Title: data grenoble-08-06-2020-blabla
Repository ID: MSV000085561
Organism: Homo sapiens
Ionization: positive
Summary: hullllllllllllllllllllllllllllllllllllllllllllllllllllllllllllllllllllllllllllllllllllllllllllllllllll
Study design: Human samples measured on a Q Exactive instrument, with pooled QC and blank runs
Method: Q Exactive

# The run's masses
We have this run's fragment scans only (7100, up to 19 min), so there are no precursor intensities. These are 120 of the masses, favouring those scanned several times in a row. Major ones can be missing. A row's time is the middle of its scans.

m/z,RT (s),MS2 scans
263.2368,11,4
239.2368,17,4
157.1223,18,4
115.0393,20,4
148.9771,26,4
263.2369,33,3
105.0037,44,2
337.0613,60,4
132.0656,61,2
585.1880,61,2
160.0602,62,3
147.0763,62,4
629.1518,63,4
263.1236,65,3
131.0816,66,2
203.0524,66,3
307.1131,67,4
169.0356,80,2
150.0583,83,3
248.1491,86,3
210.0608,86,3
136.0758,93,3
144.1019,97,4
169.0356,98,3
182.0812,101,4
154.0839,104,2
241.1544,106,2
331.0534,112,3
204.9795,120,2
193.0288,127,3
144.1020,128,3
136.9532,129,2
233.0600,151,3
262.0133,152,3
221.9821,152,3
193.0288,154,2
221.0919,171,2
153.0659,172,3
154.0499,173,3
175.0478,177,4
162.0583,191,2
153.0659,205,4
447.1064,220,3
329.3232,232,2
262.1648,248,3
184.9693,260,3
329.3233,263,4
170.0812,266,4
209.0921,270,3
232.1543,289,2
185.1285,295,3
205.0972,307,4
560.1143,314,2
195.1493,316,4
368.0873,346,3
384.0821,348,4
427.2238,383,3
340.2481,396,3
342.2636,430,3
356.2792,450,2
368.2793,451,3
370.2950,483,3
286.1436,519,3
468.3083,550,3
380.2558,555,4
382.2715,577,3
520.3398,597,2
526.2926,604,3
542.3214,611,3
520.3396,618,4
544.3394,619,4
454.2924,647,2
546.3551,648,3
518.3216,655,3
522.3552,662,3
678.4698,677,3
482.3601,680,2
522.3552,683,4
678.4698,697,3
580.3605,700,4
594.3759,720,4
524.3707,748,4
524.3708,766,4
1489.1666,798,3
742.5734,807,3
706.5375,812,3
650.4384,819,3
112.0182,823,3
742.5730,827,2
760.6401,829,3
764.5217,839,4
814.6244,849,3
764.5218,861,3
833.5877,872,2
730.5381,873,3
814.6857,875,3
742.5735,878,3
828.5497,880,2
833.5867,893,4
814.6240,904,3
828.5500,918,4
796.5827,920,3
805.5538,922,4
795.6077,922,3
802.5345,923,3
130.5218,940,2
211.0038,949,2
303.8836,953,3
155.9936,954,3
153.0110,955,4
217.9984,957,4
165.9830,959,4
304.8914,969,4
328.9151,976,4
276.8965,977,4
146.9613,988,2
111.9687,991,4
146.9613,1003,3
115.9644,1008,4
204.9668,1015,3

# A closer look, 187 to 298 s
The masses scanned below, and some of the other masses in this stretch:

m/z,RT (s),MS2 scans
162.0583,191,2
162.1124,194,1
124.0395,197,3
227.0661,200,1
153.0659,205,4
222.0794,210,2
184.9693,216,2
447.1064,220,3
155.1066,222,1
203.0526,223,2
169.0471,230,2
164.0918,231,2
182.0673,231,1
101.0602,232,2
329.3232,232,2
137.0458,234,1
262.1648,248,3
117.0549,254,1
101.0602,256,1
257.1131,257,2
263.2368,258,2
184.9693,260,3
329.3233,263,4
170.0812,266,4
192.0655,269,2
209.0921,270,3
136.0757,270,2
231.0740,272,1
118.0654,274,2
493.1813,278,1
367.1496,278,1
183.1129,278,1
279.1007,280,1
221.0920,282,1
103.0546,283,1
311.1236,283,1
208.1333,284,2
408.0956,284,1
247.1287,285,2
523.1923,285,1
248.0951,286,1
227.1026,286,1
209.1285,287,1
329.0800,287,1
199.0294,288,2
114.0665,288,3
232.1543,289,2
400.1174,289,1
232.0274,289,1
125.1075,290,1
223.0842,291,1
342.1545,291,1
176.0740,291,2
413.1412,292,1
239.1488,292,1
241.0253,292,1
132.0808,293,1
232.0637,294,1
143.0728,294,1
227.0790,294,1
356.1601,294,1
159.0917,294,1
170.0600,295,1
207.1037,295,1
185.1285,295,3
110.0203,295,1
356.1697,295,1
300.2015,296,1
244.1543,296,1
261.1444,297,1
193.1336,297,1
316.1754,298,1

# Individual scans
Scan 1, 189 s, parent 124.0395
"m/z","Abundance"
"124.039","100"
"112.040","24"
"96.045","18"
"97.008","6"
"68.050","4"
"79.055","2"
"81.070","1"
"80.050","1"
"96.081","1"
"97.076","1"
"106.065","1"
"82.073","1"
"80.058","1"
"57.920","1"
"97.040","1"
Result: Tentative composition C6H6NO2+. This scan alone may not settle the call.
Fragment ions: 68.050 = C4H6N+ (C2O2 lost); 80.050 = C5H6N+ (CO2 lost); 96.045 = C5H6NO+ (CO lost); 124.039 = precursor

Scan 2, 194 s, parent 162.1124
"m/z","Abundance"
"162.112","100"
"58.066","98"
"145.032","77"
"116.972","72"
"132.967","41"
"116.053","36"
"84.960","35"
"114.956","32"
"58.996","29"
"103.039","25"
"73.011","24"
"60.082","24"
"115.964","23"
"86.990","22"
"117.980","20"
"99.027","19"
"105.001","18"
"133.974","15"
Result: The ion is C7H16NO3+. Some main peaks are unassigned, so the spectrum may be mixed.

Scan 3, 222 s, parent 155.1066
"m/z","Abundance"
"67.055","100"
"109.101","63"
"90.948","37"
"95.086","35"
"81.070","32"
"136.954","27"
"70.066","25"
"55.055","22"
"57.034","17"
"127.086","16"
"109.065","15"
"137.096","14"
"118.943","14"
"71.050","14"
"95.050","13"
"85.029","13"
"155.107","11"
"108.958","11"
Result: Mass differences fit H2O to 137.096, CH2O2 to 109.101, C2H6O to 109.065, C2H4O2 to 95.086. Small ions: 127.086 C6H11N2O+, 109.101 C8H13+, 109.065 C7H9O+, 95.086 C7H11+, 95.050 C6H7O+, 85.029 C4H5O2+, 81.070 C6H9+, 71.050 C4H7O+, 67.055 C5H7+.

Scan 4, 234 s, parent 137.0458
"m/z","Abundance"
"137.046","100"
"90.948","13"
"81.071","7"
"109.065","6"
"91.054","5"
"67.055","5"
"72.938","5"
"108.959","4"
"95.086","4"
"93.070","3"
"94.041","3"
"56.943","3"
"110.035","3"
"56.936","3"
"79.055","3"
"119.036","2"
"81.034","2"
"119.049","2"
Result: Tentative composition C5H5N4O+. The call may need more than this one scan.

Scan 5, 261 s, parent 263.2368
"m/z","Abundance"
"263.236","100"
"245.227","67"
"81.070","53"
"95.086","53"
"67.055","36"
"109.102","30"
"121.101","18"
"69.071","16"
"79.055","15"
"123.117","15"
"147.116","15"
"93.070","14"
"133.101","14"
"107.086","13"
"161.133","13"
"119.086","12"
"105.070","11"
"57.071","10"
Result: Candidate ion formulas, none certain: C18H31O+ 0.97. Under C18H31O+: assigned ions: 245.227 C18H29+, 161.133 C12H17+, 147.116 C11H15+, 133.101 C10H13+, 123.117 C9H15+, 121.101 C9H13+, 119.086 C9H11+, 109.102 C8H13+, 107.086 C8H11+, 105.070 C8H9+, 95.086 C7H11+, 93.070 C7H9+, 81.070 C6H9+, 79.055 C6H7+, 69.071 C5H9+, 67.055 C5H7+, 57.071 C4H9+. Mass differences fit H2O to 245.227.

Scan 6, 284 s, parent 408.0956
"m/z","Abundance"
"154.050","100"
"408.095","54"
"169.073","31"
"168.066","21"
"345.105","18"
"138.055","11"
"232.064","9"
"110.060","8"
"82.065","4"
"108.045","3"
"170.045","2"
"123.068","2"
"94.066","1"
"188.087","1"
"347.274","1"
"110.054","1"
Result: Tentative composition C15H22NO10S+.
Fragment ions: 110.060 = C6H8NO+; 138.055 = C7H8NO2+; 154.050 = C7H8NO3+; 168.066 = C8H10NO3+; 169.073 = C8H11NO3+•; 232.064 = C9H14NO4S+; 408.095 = precursor

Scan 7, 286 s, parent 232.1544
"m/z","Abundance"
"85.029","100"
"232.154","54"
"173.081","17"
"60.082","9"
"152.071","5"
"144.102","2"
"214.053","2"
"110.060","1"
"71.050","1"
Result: Lipid CAR 4:0 (C11H22NO4, [M]+), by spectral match.
Fragment ions: 60.082 = C3H10N+; 71.050 = C4H7O+; 85.029 = C4H5O2+; 144.102 = C7H14NO2+ (C4H8O2 lost); 173.081 = C8H13O4+ (C3H9N lost); 232.154 = precursor

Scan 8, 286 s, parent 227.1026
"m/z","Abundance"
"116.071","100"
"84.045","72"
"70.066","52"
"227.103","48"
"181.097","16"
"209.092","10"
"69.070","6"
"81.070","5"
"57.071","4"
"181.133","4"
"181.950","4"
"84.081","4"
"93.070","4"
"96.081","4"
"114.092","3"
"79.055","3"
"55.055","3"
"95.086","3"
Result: [M+H]+, C10H14N2O4, O=C1CCC(C(=O)N2CCCC2C(=O)O)N1, PyroGlu-Pro [level 2].
Fragment ions: 70.066 = C4H8N+ pyrrolinium (proline/pyrrolidine immonium); 84.045 = C4H6NO+; 84.081 = C5H10N+; 116.071 = C5H10NO2+; 181.097 = C9H13N2O2+ (CH2O2 lost); 209.092 = C10H13N2O3+ (H2O lost); 227.103 = precursor

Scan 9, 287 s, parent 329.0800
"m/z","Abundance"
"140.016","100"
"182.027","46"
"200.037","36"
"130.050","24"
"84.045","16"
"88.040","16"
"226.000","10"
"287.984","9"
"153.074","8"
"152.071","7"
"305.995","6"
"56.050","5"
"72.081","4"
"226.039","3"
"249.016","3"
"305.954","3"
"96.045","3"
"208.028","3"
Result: Ion C13H17N2O6S+, likely [M+H]+ of C13H16N2O6S; structure open.
Fragment ions: 56.050 = C3H6N+; 72.081 = C4H10N+; 84.045 = C4H6NO+; 88.040 = C3H6NO2+; 130.050 = C5H8NO3+; 140.016 = C6H6NOS+; 152.071 = C8H10NO2+; 153.074 = C9H13S+; 182.027 = C8H8NO2S+; 200.037 = C8H10NO3S+
Possible structures for C13H16N2O6S [M+H]+ (probability): CC(=O)Nc1ccc(O)c(S(=O)CC(NC(C)=O)C(=O)O)c1 (in silico), p=0.14; not listed, p=0.86

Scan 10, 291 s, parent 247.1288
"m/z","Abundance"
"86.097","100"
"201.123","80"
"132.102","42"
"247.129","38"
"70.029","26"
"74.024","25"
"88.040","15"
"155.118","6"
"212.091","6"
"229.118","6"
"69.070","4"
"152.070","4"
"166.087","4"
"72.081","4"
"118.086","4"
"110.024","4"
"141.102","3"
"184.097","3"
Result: Ion C10H19N2O5+, likely [M+H]+ of C10H18N2O5; structure open.
Fragment ions: 69.070 = C5H9+; 70.029 = C3H4NO+; 72.081 = C4H10N+; 74.024 = C2H4NO2+; 86.097 = C5H12N+; 88.040 = C3H6NO2+; 132.102 = C6H14NO2+; 155.118 = C8H15N2O+ (C2H4O4 lost); 166.087 = C9H12NO2+; 201.123 = C9H17N2O3+ (CH2O2 lost); 229.118 = C10H17N2O4+ (H2O lost); 247.129 = precursor
Possible structures for C10H18N2O5 [M+H]+ (probability): beta-Aspartylleucine, CC(C)CC(NC(=O)CC(N)C(=O)O)C(=O)O, p=0.43; Asp-Ile, CCC(C)C(NC(=O)C(N)CC(=O)O)C(=O)O, p=0.03; not listed, p=0.54

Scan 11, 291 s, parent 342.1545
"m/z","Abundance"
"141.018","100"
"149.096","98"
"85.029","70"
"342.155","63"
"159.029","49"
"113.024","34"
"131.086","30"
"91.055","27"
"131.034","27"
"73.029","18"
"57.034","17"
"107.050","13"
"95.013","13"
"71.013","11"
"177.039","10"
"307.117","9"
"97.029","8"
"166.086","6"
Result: Ion C16H24NO7+, likely [M+NH4]+ of C16H20O7; structure open.
Fragment ions: 57.034 = C3H5O+; 71.013 = C3H3O2+; 73.029 = C3H5O2+; 85.029 = C4H5O2+; 91.055 = C7H7+; 95.013 = C5H3O2+; 97.029 = C5H5O2+; 107.050 = C7H7O+; 113.024 = C5H5O3+; 131.034 = C5H7O4+; 131.086 = C10H11+; 141.018 = C6H5O4+; 149.096 = C10H13O+; 159.029 = C6H7O5+; 166.086 = C9H12NO2+; 177.039 = C6H9O6+; 342.155 = precursor

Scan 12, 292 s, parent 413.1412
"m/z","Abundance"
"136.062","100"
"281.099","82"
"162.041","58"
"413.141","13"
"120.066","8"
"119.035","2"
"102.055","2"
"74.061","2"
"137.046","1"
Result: Neutral formula C15H20N6O8 ([M+H]+); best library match N6-Threonylcarbamoyladenosine, SMILES OC(=O)C(NC(=O)Nc1ncnc2c1ncn2C1OC(CO)C(O)C1O)C(C)O. Regioisomers cannot be ruled out by MS2.
Fragment ions: 74.061 = C3H8NO+; 102.055 = C4H8NO2+; 119.035 = C5H3N4+; 120.066 = C4H10NO3+; 281.099 = C9H17N2O8+; 413.141 = precursor

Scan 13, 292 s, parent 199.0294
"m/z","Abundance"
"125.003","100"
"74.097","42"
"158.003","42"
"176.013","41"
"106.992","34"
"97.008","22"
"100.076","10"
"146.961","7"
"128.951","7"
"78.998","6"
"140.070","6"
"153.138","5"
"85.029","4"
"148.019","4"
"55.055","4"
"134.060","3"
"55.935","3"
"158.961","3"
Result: Unknown.

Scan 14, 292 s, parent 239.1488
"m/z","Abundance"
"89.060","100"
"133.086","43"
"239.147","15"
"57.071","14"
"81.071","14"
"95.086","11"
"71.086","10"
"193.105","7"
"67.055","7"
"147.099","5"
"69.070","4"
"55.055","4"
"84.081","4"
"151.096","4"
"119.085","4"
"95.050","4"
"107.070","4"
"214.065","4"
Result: Likely pentaethylene glycol, OCCOCCOCCOCCOCCO (C10H22O6, [M+H]+).
Fragment ions: 55.055 = C4H7+; 57.071 = C4H9+; 67.055 = C5H7+; 69.070 = C5H9+; 71.086 = C5H11+; 81.071 = C6H9+; 89.060 = C4H9O2+; 95.086 = C7H11+; 133.086 = C6H13O3+; 239.147 = precursor
Possible structures for C10H22O6 [M+H]+ (probability): pentaethylene glycol, OCCOCCOCCOCCOCCO, p=0.85; not listed, p=0.15

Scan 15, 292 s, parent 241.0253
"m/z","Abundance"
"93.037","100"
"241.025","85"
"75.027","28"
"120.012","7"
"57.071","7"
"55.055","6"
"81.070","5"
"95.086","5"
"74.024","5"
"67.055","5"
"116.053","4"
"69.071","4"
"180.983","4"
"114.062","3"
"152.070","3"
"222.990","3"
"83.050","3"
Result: The ion is C7H10N2NaO4S+. This ion alone may not settle the call.
Fragment ions: 55.055 = C4H7+; 57.071 = C4H9+; 67.055 = C5H7+; 69.071 = C5H9+; 74.024 = C2H4NO2+; 75.027 = C3H7S+; 81.070 = C6H9+; 93.037 = C3H9OS+; 116.053 = C5H10NS+; 120.012 = C3H6NO2S+; 241.025 = precursor

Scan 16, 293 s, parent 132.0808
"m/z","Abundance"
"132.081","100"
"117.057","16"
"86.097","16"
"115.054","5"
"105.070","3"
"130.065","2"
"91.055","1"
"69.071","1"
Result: The ion is C9H10N+.
Fragment ions: 91.055 = C7H7+ (C2H3N lost); 105.070 = C8H9+ (HCN lost); 115.054 = C9H7+ (NH3 lost); 117.057 = C8H7N+•; 132.081 = precursor

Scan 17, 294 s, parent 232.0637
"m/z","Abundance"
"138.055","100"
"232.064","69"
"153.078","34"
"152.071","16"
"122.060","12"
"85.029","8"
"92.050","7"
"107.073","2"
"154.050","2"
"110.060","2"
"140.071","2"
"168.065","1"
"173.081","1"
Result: [M+H]+ of C9H13NO4S; best candidate, uncertain: 3,4-dimethoxy-2-(methylsulfonylmethyl)pyridine, COc1ccnc(CS(C)(=O)=O)c1OC. Likely class: Pyridines and derivatives.
Fragment ions: 85.029 = C4H5O2+; 92.050 = C6H6N+; 122.060 = C7H8NO+; 138.055 = C7H8NO2+ (C2H6O2S lost); 152.071 = C8H10NO2+ (CH4O2S lost); 153.078 = C8H11NO2+•; 232.064 = precursor
Possible structures for C9H13NO4S [M+H]+ (probability): 3,4-dimethoxy-2-(methylsulfonylmethyl)pyridine, COc1ccnc(CS(C)(=O)=O)c1OC, p=0.56; not listed, p=0.44

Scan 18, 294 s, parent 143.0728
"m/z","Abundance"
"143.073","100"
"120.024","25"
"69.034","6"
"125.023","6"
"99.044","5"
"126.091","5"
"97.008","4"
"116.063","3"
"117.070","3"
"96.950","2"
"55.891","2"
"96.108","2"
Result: Mass differences fit HCN to 116.063. Small ions: 69.034 C4H5O+.

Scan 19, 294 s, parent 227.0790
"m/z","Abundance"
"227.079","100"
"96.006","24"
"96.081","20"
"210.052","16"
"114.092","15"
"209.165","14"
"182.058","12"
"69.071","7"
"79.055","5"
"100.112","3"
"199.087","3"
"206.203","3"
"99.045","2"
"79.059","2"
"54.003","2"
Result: [M+Na]+ of C11H12N2O2; best candidate, uncertain: Tryptophan, NC(Cc1c[nH]c2ccccc12)C(=O)O.
Fragment ions: 69.071 = C5H9+; 79.055 = C6H7+; 96.006 = C2H3NNaO2+; 96.081 = C6H10N+; 99.045 = C5H7O2+; 182.058 = C10H9NNaO+ (CH3NO lost); 210.052 = C11H9NNaO2+ (NH3 lost); 227.079 = precursor
Possible structures for C11H12N2O2 [M+Na]+ (probability): Tryptophan, NC(Cc1c[nH]c2ccccc12)C(=O)O, p=0.69; not listed, p=0.31

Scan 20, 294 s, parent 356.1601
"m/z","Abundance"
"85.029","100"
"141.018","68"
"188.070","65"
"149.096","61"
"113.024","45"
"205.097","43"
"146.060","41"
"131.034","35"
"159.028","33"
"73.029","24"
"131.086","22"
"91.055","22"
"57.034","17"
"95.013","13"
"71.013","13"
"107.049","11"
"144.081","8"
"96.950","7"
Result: Small ions: 144.081 C10H10N+, 131.086 C10H11+, 113.024 C5H5O3+, 107.049 C7H7O+, 95.013 C5H3O2+, 91.055 C7H7+, 85.029 C4H5O2+, 73.029 C3H5O2+, 71.013 C3H3O2+, 57.034 C3H5O+.

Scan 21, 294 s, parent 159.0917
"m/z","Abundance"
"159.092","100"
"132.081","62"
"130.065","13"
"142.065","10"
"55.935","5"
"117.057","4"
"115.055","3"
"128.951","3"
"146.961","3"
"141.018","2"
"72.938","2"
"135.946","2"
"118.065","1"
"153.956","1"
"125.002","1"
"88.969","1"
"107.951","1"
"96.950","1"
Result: Ion C10H11N2+, likely [M+H]+ of C10H10N2; structure open.
Fragment ions: 115.055 = C9H7+ (CH4N2 lost); 130.065 = C9H8N+ (CH3N lost); 132.081 = C9H10N+ (HCN lost); 142.065 = C10H8N+ (NH3 lost); 159.092 = precursor
Possible structures for C10H10N2 [M+H]+ (probability): 1,2,3,4-tetrahydropyrrolo[2,3-b]indole, c1ccc2c3c([nH]c2c1)NCC3, p=0.15; not listed, p=0.85

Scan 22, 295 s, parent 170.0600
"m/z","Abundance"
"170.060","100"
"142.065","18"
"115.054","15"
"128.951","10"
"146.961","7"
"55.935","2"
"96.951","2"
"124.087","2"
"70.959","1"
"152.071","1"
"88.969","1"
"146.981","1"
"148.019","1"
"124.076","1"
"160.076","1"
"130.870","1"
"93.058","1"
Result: The ion is C11H8NO+. May be an in-source fragment.
Fragment ions: 115.054 = C9H7+ (C2HNO lost); 142.065 = C10H8N+ (CO lost); 170.060 = precursor

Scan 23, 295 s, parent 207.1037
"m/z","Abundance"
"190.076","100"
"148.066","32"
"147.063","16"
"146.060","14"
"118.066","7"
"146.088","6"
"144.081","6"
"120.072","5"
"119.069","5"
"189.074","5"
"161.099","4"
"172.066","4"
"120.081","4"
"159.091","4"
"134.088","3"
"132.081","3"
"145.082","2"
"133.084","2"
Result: The ion is C11H13N2O2+. The selected precursor is its M+2 isotope peak.

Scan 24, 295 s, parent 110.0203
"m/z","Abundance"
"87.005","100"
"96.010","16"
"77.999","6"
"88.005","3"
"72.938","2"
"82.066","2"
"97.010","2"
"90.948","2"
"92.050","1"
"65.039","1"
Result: Likely inorganic or metal-containing ion.

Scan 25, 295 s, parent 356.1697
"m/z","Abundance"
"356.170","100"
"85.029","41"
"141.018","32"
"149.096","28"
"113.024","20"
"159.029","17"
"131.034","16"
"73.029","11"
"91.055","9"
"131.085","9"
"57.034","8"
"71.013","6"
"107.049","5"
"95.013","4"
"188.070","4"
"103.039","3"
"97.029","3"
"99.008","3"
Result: Ion C17H26NO7+, likely [M+NH4]+ of C17H22O7; structure open.
Fragment ions: 57.034 = C3H5O+; 71.013 = C3H3O2+; 73.029 = C3H5O2+; 85.029 = C4H5O2+; 91.055 = C7H7+; 95.013 = C5H3O2+; 97.029 = C5H5O2+; 99.008 = C4H3O3+; 103.039 = C4H7O3+; 107.049 = C7H7O+; 113.024 = C5H5O3+; 131.034 = C5H7O4+; 131.085 = C10H11+; 141.018 = C6H5O4+; 149.096 = C10H13O+; 159.029 = C6H7O5+; 188.070 = C11H10NO2+; 356.170 = precursor

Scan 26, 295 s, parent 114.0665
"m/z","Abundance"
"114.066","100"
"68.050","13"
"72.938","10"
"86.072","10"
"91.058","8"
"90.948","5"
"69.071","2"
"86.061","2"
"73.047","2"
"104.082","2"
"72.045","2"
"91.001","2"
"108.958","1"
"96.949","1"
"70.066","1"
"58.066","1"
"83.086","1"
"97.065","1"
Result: Tentative composition C4H8N3O+.

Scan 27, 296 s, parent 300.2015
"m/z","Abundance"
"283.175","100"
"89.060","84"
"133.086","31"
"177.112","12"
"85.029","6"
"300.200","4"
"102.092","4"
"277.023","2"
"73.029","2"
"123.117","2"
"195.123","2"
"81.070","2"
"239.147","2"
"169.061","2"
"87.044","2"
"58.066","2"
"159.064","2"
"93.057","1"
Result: The ion is C12H30NO7+. Likely class: Organooxygen compounds.
Fragment ions: 85.029 = C4H5O2+; 89.060 = C4H9O2+; 133.086 = C6H13O3+; 300.200 = precursor

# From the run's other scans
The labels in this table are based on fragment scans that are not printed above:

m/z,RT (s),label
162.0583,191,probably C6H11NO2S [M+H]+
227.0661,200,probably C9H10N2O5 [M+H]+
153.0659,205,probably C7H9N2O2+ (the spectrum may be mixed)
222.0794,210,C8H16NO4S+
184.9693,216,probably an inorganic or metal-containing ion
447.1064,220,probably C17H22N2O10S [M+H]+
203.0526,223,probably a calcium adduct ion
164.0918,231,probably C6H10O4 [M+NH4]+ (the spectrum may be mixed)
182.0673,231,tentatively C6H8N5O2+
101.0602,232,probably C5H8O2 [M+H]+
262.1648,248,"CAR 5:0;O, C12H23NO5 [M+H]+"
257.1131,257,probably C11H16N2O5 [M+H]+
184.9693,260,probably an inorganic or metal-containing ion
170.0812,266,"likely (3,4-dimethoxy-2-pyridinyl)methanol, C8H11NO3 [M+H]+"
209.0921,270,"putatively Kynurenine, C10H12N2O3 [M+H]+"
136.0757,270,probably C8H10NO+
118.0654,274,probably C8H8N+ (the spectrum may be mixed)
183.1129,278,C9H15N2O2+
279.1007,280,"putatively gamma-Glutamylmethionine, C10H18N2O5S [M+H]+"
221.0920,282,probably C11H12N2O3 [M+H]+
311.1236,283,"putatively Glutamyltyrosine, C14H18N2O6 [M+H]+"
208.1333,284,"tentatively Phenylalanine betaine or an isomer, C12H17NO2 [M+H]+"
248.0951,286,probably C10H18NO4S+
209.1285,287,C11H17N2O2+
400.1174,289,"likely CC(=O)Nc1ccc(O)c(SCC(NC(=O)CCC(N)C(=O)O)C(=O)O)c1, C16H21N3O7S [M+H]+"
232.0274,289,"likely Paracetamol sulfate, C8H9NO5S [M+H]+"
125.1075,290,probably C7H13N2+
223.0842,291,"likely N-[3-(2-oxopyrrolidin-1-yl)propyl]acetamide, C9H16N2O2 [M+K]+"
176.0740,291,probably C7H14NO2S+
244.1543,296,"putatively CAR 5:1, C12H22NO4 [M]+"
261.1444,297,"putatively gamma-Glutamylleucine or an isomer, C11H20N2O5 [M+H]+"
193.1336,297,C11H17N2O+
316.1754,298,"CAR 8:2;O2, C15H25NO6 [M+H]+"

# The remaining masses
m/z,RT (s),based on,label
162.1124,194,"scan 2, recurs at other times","probably C7H16NO3+ (the spectrum may be mixed) (perhaps background, or a peak's tail)"
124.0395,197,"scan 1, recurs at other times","tentatively C6H6NO2+ (perhaps background, or a peak's tail)"
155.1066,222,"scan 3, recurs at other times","unlabelled (perhaps background, or a peak's tail)"
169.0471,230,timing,probably [M+Na]+ of the molecule that gives 164.0918 (C6H10O4)
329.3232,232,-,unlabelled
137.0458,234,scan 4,tentatively C5H5N4O+
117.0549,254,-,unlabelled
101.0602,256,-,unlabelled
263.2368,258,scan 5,unlabelled
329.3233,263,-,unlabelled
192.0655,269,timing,probably [M+H-NH3]+ of the molecule that gives 209.0921 (putatively Kynurenine)
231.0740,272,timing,probably [M+Na]+ of the molecule that gives 209.0921 (putatively Kynurenine)
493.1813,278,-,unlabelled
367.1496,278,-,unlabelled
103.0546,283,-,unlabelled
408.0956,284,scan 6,tentatively C15H22NO10S+
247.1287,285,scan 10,probably C10H18N2O5 [M+H]+
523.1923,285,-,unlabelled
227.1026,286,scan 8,"putatively PyroGlu-Pro, C10H14N2O4 [M+H]+"
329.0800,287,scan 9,probably C13H16N2O6S [M+H]+
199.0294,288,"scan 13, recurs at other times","unlabelled (perhaps background, or a peak's tail)"
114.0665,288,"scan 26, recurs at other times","tentatively C4H8N3O+ (perhaps background, or a peak's tail)"
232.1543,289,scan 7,"putatively CAR 4:0, C11H22NO4 [M]+"
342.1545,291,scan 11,probably C16H20O7 [M+NH4]+
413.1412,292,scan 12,"putatively N6-Threonylcarbamoyladenosine, C15H20N6O8 [M+H]+"
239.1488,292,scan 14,"likely pentaethylene glycol, C10H22O6 [M+H]+, usually a lab contaminant"
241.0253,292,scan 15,probably C7H10N2NaO4S+
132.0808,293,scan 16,C9H10N+
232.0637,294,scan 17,"tentatively 3,4-dimethoxy-2-(methylsulfonylmethyl)pyridine, C9H13NO4S [M+H]+"
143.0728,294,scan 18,unlabelled
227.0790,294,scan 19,"tentatively Tryptophan, C11H12N2O2 [M+Na]+"
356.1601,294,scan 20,unlabelled
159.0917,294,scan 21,probably C10H10N2 [M+H]+
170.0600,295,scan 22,C11H8NO+
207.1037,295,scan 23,perhaps an isotope peak of C11H13N2O2+
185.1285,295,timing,probably [M+H]+ of the molecule that gives 223.0842 (likely N-[3-(2-oxopyrrolidin-1-yl)propyl]acetamide)
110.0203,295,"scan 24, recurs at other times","probably an inorganic or metal-containing ion (perhaps background, or a peak's tail)"
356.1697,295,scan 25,probably C17H22O7 [M+NH4]+
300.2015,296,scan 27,C12H30NO7+

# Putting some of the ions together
- At 231 s, 2 masses probably come from one molecule, C6H10O4: 164.0918 [M+NH4]+ and 169.0471 [M+Na]+.
- At 270 s, 3 masses probably come from one molecule, putatively Kynurenine (C10H12N2O3): 209.0921 [M+H]+, 231.0740 [M+Na]+ and 192.0655 [M+H-NH3]+.
- At 291 s, 2 masses probably come from one molecule, likely N-[3-(2-oxopyrrolidin-1-yl)propyl]acetamide (C9H16N2O2): 223.0842 [M+K]+ and 185.1285 [M+H]+.